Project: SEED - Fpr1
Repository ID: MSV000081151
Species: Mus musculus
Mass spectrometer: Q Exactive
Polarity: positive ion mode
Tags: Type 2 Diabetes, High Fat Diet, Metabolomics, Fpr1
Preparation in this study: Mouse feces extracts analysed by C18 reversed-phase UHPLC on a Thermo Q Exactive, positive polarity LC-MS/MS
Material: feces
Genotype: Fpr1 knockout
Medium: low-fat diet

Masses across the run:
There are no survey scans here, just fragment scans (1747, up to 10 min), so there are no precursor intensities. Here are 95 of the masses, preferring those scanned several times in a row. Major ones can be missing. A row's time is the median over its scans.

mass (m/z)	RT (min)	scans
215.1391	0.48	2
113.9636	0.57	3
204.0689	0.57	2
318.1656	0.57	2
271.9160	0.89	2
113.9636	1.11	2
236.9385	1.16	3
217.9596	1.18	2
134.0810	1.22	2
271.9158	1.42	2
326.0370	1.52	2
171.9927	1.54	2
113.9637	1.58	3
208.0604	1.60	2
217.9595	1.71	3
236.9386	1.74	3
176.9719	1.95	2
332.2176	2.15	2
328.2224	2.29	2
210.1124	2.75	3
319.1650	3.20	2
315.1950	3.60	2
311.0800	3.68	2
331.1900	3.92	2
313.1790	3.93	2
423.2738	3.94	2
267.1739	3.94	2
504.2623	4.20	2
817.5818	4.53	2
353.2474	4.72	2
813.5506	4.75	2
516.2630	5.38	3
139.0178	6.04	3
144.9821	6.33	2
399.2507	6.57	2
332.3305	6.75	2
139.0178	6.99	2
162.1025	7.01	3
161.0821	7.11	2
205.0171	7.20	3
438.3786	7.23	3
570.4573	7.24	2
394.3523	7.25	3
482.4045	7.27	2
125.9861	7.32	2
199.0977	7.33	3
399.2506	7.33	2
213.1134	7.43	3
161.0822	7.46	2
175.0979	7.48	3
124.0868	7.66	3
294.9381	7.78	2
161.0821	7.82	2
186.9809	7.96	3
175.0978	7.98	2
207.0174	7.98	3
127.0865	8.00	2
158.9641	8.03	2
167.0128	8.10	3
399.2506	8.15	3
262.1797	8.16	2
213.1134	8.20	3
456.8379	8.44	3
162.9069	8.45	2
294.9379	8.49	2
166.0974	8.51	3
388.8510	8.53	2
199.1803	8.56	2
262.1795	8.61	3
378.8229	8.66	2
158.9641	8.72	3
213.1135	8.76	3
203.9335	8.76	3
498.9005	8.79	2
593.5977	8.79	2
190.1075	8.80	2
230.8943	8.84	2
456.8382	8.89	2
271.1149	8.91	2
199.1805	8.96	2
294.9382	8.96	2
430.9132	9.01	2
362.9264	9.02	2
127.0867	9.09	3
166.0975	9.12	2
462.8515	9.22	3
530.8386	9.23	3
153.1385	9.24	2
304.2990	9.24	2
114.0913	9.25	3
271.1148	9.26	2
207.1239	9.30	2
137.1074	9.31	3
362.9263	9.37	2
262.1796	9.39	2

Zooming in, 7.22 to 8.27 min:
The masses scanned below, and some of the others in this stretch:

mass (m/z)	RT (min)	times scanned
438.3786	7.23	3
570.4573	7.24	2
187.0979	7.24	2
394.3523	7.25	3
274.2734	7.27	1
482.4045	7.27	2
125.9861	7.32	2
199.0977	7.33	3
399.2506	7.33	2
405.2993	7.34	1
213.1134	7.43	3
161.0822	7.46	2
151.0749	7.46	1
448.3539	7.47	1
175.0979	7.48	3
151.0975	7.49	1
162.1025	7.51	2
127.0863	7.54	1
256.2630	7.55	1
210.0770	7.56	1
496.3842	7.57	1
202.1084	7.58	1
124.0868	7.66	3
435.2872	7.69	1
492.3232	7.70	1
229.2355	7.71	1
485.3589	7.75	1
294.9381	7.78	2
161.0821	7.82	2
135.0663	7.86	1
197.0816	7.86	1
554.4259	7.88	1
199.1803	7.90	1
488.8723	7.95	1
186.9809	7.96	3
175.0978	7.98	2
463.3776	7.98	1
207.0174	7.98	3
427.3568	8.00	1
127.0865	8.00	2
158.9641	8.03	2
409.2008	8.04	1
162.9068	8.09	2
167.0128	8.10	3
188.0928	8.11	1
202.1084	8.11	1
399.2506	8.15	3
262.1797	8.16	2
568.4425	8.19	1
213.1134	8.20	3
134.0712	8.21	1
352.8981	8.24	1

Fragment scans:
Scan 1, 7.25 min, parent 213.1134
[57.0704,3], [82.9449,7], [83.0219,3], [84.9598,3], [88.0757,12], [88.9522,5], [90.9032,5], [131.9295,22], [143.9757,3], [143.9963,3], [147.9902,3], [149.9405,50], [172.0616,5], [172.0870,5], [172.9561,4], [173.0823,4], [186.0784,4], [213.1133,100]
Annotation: Likely inorganic or metal-containing ion.

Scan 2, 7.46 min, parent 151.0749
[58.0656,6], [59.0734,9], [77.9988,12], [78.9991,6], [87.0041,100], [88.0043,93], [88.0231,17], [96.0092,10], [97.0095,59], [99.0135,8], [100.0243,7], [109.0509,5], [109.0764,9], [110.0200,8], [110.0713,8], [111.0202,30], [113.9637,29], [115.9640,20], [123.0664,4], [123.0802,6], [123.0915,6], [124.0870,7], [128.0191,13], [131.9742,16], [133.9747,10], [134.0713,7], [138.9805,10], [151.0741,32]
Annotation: Ion formula probably C9H11O2+. This spectrum alone may not be enough to confirm it. Much of the strong signal is not assigned to this ion.

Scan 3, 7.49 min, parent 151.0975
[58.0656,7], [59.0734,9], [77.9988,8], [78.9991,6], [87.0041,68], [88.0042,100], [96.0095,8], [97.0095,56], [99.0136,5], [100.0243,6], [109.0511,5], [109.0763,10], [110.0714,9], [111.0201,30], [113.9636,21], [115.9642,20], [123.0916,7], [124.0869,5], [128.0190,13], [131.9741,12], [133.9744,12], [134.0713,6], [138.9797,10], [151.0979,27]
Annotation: Ion formula probably C7H11N4+. This spectrum alone may not be enough to confirm it. Much of the strong signal is not assigned to this ion.

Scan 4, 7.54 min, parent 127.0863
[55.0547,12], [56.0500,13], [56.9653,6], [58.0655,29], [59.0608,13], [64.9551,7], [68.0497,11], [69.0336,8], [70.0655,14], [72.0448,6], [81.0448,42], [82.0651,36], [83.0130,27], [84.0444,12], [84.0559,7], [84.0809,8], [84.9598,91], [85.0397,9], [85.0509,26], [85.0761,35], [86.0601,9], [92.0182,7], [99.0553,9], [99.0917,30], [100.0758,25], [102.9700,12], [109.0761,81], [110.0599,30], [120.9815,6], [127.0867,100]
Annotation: Likely formula C6H10N2O ([M+H]+, ion C6H11N2O+).
Peaks: 127.0867: precursor; 110.0599: C6H8NO+; 109.0761: C6H9N2+; 100.0758: C5H10NO+; 99.0917: C5H11N2+; 99.0553: C4H7N2O+; 86.0601: C4H8NO+; 85.0761: C4H9N2+; 85.0397: C3H5N2O+; 84.0809: C5H10N+; 84.0444: C4H6NO+; 82.0651: C5H8N+; 81.0448: C4H5N2+; 72.0448: C3H6NO+; 70.0655: C4H8N+; 69.0336: C4H5O+; 68.0497: C4H6N+; 59.0608: C2H7N2+; 58.0655: C3H8N+; 56.0500: C3H6N+; 55.0547: C4H7+

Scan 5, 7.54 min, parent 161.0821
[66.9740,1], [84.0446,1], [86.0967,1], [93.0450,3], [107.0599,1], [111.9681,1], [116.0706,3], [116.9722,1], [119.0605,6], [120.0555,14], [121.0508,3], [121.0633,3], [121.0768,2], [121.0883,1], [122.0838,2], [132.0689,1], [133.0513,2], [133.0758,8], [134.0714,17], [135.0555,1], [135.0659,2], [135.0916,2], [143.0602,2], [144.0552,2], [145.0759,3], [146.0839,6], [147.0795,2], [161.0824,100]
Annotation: Ion formula C8H9N4+; adduct and structure open.
Peaks: 161.0824: precursor; 144.0552: C8H6N3+; 135.0659: C6H7N4+; 134.0714: C7H8N3+; 133.0513: C6H5N4+; 121.0768: C7H9N2+; 121.0633: C6H7N3+•; 121.0508: C5H5N4+; 120.0555: C6H6N3+; 119.0605: C7H7N2+; 107.0599: C6H7N2+; 93.0450: C5H5N2+

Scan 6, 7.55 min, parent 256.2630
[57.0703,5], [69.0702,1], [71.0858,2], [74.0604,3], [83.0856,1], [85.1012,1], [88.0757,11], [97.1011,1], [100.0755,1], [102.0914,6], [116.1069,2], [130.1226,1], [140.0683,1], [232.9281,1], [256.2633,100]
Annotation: [M+H]+ of Palmitamide (C16H33NO); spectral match. CCCCCCCCCCCCCCCC(N)=O Lipid shorthand: FA 16:0 amide. The spectrum does not place double bonds or branches. (Fatty Acyls).
Peaks: 256.2633: precursor; 130.1226: C7H16NO+; 116.1069: C6H14NO+; 102.0914: C5H12NO+; 100.0755: C5H10NO+; 97.1011: C7H13+; 88.0757: C4H10NO+; 85.1012: C6H13+; 83.0856: C6H11+; 74.0604: C3H8NO+; 71.0858: C5H11+; 69.0702: C5H9+; 57.0703: C4H9+

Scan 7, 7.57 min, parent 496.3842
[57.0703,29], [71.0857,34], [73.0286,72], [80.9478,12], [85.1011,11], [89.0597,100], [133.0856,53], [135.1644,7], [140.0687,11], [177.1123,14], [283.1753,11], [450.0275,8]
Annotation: Likely formula C25H50O8 ([M+NH4]+, ion C25H54NO8+). Class: Carboxylic acids and derivatives.
Possible structures for C25H50O8 [M+NH4]+ (probability): CCCCCCCCCCCCOCCOCCOCCOCCOCCOCCOC=O (in silico): 0.18; something else: 0.82
Peaks: 283.1753: C12H27O7+; 177.1123: C8H17O4+; 133.0856: C6H13O3+; 89.0597: C4H9O2+; 85.1011: C6H13+; 73.0286: C3H5O2+; 71.0857: C5H11+; 57.0703: C4H9+

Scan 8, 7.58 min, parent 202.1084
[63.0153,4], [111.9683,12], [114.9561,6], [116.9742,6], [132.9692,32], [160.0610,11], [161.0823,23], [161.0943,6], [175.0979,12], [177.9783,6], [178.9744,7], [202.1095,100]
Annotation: Ion formula C10H12N5+; adduct and structure open. This ion alone may not settle the call.

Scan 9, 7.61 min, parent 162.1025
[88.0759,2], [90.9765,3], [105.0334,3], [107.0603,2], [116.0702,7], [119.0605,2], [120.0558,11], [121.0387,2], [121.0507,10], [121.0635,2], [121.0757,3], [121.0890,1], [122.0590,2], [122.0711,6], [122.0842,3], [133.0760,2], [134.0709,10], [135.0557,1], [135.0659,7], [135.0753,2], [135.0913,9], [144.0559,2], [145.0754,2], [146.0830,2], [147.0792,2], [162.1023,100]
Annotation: Ion formula C9H12N3+; adduct and structure open.
Peaks: 162.1023: precursor; 147.0792: C8H9N3+•; 146.0830: C9H10N2+•; 145.0754: C9H9N2+; 135.0913: C8H11N2+; 134.0709: C7H8N3+; 133.0760: C8H9N2+; 122.0842: C7H10N2+•; 122.0711: C6H8N3+; 121.0890: C8H11N+•; 121.0757: C7H9N2+; 121.0635: C6H7N3+•; 120.0558: C6H6N3+; 119.0605: C7H7N2+; 107.0603: C6H7N2+

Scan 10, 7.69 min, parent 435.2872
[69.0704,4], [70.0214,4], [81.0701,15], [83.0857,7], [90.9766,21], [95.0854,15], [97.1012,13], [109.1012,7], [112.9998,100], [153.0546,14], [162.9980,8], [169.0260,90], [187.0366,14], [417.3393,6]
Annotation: Likely formula C22H43O6P ([M+H]+, ion C22H44O6P+).
Possible structures for C22H43O6P [M+H]+ (probability): CCCCCCCCC=CCCCCCCC=COCC(O)COP(=O)(O)OC (in silico): 0.15; something else: 0.85
Peaks: 187.0366: C4H12O6P+; 169.0260: C4H10O5P+; 153.0546: C8H9O3+; 112.9998: CH6O4P+; 109.1012: C8H13+; 97.1012: C7H13+; 95.0854: C7H11+; 83.0857: C6H11+; 81.0701: C6H9+; 69.0704: C5H9+

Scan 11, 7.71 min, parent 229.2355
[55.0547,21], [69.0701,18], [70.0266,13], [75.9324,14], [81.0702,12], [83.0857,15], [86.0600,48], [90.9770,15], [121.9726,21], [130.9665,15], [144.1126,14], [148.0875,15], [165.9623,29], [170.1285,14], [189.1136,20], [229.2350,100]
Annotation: Ion formula probably C14H30NO+. The selected precursor is its M+1 isotope peak.

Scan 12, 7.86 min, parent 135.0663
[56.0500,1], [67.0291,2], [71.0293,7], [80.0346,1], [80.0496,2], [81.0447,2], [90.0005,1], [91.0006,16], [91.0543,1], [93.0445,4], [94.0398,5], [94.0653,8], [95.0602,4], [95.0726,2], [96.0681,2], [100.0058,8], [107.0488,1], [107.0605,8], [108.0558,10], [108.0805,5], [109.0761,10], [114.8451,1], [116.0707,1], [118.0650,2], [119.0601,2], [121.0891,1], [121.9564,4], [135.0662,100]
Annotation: Ion formula probably C6H7N4+.

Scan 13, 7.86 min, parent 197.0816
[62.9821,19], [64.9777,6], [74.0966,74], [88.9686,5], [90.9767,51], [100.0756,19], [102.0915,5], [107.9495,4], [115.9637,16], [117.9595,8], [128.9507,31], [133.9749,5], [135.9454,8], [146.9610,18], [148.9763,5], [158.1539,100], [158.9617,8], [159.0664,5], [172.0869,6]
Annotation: Low-mass fragments fit 159.0664 C8H7N4+.

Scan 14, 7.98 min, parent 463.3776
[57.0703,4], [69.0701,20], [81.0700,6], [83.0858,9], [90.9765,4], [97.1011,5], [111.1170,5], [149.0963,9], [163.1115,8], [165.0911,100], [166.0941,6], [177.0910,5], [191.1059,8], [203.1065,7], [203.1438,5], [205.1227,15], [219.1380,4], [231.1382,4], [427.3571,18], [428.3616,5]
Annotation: [M+H]+ of C29H50O4; a weak lead is Cc1c(C)c2c(c(C)c1O)CCC(C)(CCCC(C)CCCC(C)(O)CCCC(C)(C)O)O2 or something close to it. Class: Prenol lipids.
Possible structures for C29H50O4 [M+H]+ (probability): Cc1c(C)c2c(c(C)c1O)CCC(C)(CCCC(C)CCCC(C)(O)CCCC(C)(C)O)O2: 0.15; Cc1c(C)c2c(c(C)c1O)CCC(C)(CCCC(C)CC(O)CC(C)CCCC(C)(C)O)O2: 0.05; something else: 0.80
Peaks: 427.3571: C29H47O2+; 231.1382: C15H19O2+; 219.1380: C14H19O2+; 205.1227: C13H17O2+; 203.1438: C14H19O+; 203.1065: C13H15O2+; 191.1059: C12H15O2+; 177.0910: C11H13O2+; 165.0911: C10H13O2+; 163.1115: C11H15O+; 149.0963: C10H13O+; 111.1170: C8H15+; 97.1011: C7H13+; 83.0858: C6H11+; 81.0700: C6H9+; 69.0701: C5H9+; 57.0703: C4H9+

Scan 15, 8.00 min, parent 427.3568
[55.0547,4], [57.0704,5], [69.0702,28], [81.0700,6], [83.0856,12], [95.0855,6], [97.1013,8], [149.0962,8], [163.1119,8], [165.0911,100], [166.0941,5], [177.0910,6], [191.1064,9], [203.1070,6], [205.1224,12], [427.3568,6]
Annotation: Appears at about the same time as scan 14, and the two masses fit one molecule, C29H50O4, as [M+H]+ there and [M+H-2H2O]+ here. That would make the ion C29H47O2+.
Peaks: 427.3568: precursor; 205.1224: C13H17O2+; 203.1070: C13H15O2+; 191.1064: C12H15O2+; 177.0910: C11H13O2+; 165.0911: C10H13O2+; 163.1119: C11H15O+; 149.0962: C10H13O+; 97.1013: C7H13+; 95.0855: C7H11+; 83.0856: C6H11+; 81.0700: C6H9+; 69.0702: C5H9+; 57.0704: C4H9+; 55.0547: C4H7+

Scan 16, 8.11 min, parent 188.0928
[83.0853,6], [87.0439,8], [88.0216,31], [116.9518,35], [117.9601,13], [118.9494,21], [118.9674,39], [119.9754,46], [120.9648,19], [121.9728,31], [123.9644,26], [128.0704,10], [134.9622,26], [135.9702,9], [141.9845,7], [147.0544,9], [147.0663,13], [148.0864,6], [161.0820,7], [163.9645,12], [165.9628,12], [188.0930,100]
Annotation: Ion formula probably C9H10N5+. This spectrum alone may not be enough to confirm it. Much of the strong signal is not assigned to this ion.

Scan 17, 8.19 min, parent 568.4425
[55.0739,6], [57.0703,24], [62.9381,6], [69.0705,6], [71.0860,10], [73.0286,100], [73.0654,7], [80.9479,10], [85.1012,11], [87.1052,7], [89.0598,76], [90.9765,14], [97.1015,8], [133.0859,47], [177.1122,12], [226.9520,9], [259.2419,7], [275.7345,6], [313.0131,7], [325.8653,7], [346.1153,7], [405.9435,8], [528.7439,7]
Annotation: Likely formula C29H58O9 ([M+NH4]+, ion C29H62NO9+).
Peaks: 259.2419: C19H31+; 177.1122: C8H17O4+; 133.0859: C6H13O3+; 97.1015: C7H13+; 89.0598: C4H9O2+; 85.1012: C6H13+; 73.0654: C4H9O+; 73.0286: C3H5O2+; 71.0860: C5H11+; 69.0705: C5H9+; 57.0703: C4H9+

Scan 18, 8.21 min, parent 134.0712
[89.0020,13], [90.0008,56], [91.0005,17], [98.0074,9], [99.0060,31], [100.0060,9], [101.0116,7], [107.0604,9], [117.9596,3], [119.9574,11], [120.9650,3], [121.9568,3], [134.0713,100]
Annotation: Ion formula probably C7H8N3+.

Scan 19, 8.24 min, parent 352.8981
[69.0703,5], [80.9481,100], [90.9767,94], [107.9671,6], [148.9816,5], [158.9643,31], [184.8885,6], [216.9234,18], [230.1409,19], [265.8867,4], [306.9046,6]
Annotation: Likely inorganic or metal-containing ion.

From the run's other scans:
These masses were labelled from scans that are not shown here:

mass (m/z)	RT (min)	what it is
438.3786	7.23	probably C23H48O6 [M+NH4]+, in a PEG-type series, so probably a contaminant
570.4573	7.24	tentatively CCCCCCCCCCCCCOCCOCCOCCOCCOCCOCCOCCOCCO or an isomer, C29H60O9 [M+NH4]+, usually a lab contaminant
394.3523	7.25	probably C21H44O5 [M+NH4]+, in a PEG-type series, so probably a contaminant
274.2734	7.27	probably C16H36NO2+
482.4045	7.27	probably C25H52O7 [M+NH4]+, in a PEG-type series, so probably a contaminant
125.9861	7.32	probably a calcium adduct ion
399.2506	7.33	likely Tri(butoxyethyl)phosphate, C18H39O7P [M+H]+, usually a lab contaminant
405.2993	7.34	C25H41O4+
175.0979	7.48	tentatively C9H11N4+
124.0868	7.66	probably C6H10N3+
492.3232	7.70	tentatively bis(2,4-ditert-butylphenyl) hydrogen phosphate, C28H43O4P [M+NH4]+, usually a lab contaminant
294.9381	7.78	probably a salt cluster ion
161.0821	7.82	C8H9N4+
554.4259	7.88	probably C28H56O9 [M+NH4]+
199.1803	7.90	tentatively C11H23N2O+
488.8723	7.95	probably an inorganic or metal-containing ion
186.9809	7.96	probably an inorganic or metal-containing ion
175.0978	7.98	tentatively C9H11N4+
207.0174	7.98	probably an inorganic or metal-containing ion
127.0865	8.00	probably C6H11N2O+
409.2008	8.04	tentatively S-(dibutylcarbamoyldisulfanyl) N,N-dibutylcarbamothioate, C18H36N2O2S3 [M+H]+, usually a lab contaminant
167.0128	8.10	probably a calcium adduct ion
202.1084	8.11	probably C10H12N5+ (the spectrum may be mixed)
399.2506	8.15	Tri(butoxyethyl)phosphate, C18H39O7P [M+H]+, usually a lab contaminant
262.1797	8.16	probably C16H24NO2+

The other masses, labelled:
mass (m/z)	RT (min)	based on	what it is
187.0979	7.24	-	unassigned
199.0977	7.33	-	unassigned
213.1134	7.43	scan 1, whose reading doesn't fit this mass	unassigned
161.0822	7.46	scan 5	C8H9N4+
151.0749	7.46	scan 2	tentatively C9H11O2+ (the spectrum may be mixed)
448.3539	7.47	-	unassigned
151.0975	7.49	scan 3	tentatively C7H11N4+ (the spectrum may be mixed)
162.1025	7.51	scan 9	C9H12N3+
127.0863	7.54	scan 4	probably C6H10N2O [M+H]+
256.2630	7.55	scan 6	putatively Palmitamide or an isomer, C16H33NO [M+H]+, usually a lab contaminant
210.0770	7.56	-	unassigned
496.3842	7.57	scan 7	probably C25H50O8 [M+NH4]+
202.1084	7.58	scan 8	probably C10H12N5+
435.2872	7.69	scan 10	probably C22H43O6P [M+H]+
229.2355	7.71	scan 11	perhaps an isotope peak of C14H30NO+
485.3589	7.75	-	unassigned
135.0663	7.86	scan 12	tentatively C6H7N4+
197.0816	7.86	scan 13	unassigned
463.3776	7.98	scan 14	tentatively Cc1c(C)c2c(c(C)c1O)CCC(C)(CCCC(C)CCCC(C)(O)CCCC(C)(C)O)O2 or an isomer, C29H50O4 [M+H]+
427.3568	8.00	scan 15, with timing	probably [M+H-2H2O]+ of the molecule that gives 463.3776 (C29H50O4)
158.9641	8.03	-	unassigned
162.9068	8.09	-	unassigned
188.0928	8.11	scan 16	tentatively C9H10N5+ (the spectrum may be mixed)
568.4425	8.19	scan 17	probably C29H58O9 [M+NH4]+
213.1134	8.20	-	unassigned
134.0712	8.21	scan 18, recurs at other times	tentatively C7H8N3+ (perhaps background, or a peak's tail)
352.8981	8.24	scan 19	probably an inorganic or metal-containing ion

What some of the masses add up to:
- At 7.98 min, 2 masses probably come from one molecule, tentatively Cc1c(C)c2c(c(C)c1O)CCC(C)(CCCC(C)CCCC(C)(O)CCCC(C)(C)O)O2 or an isomer (C29H50O4): 463.3776 [M+H]+ and 427.3568 [M+H-2H2O]+.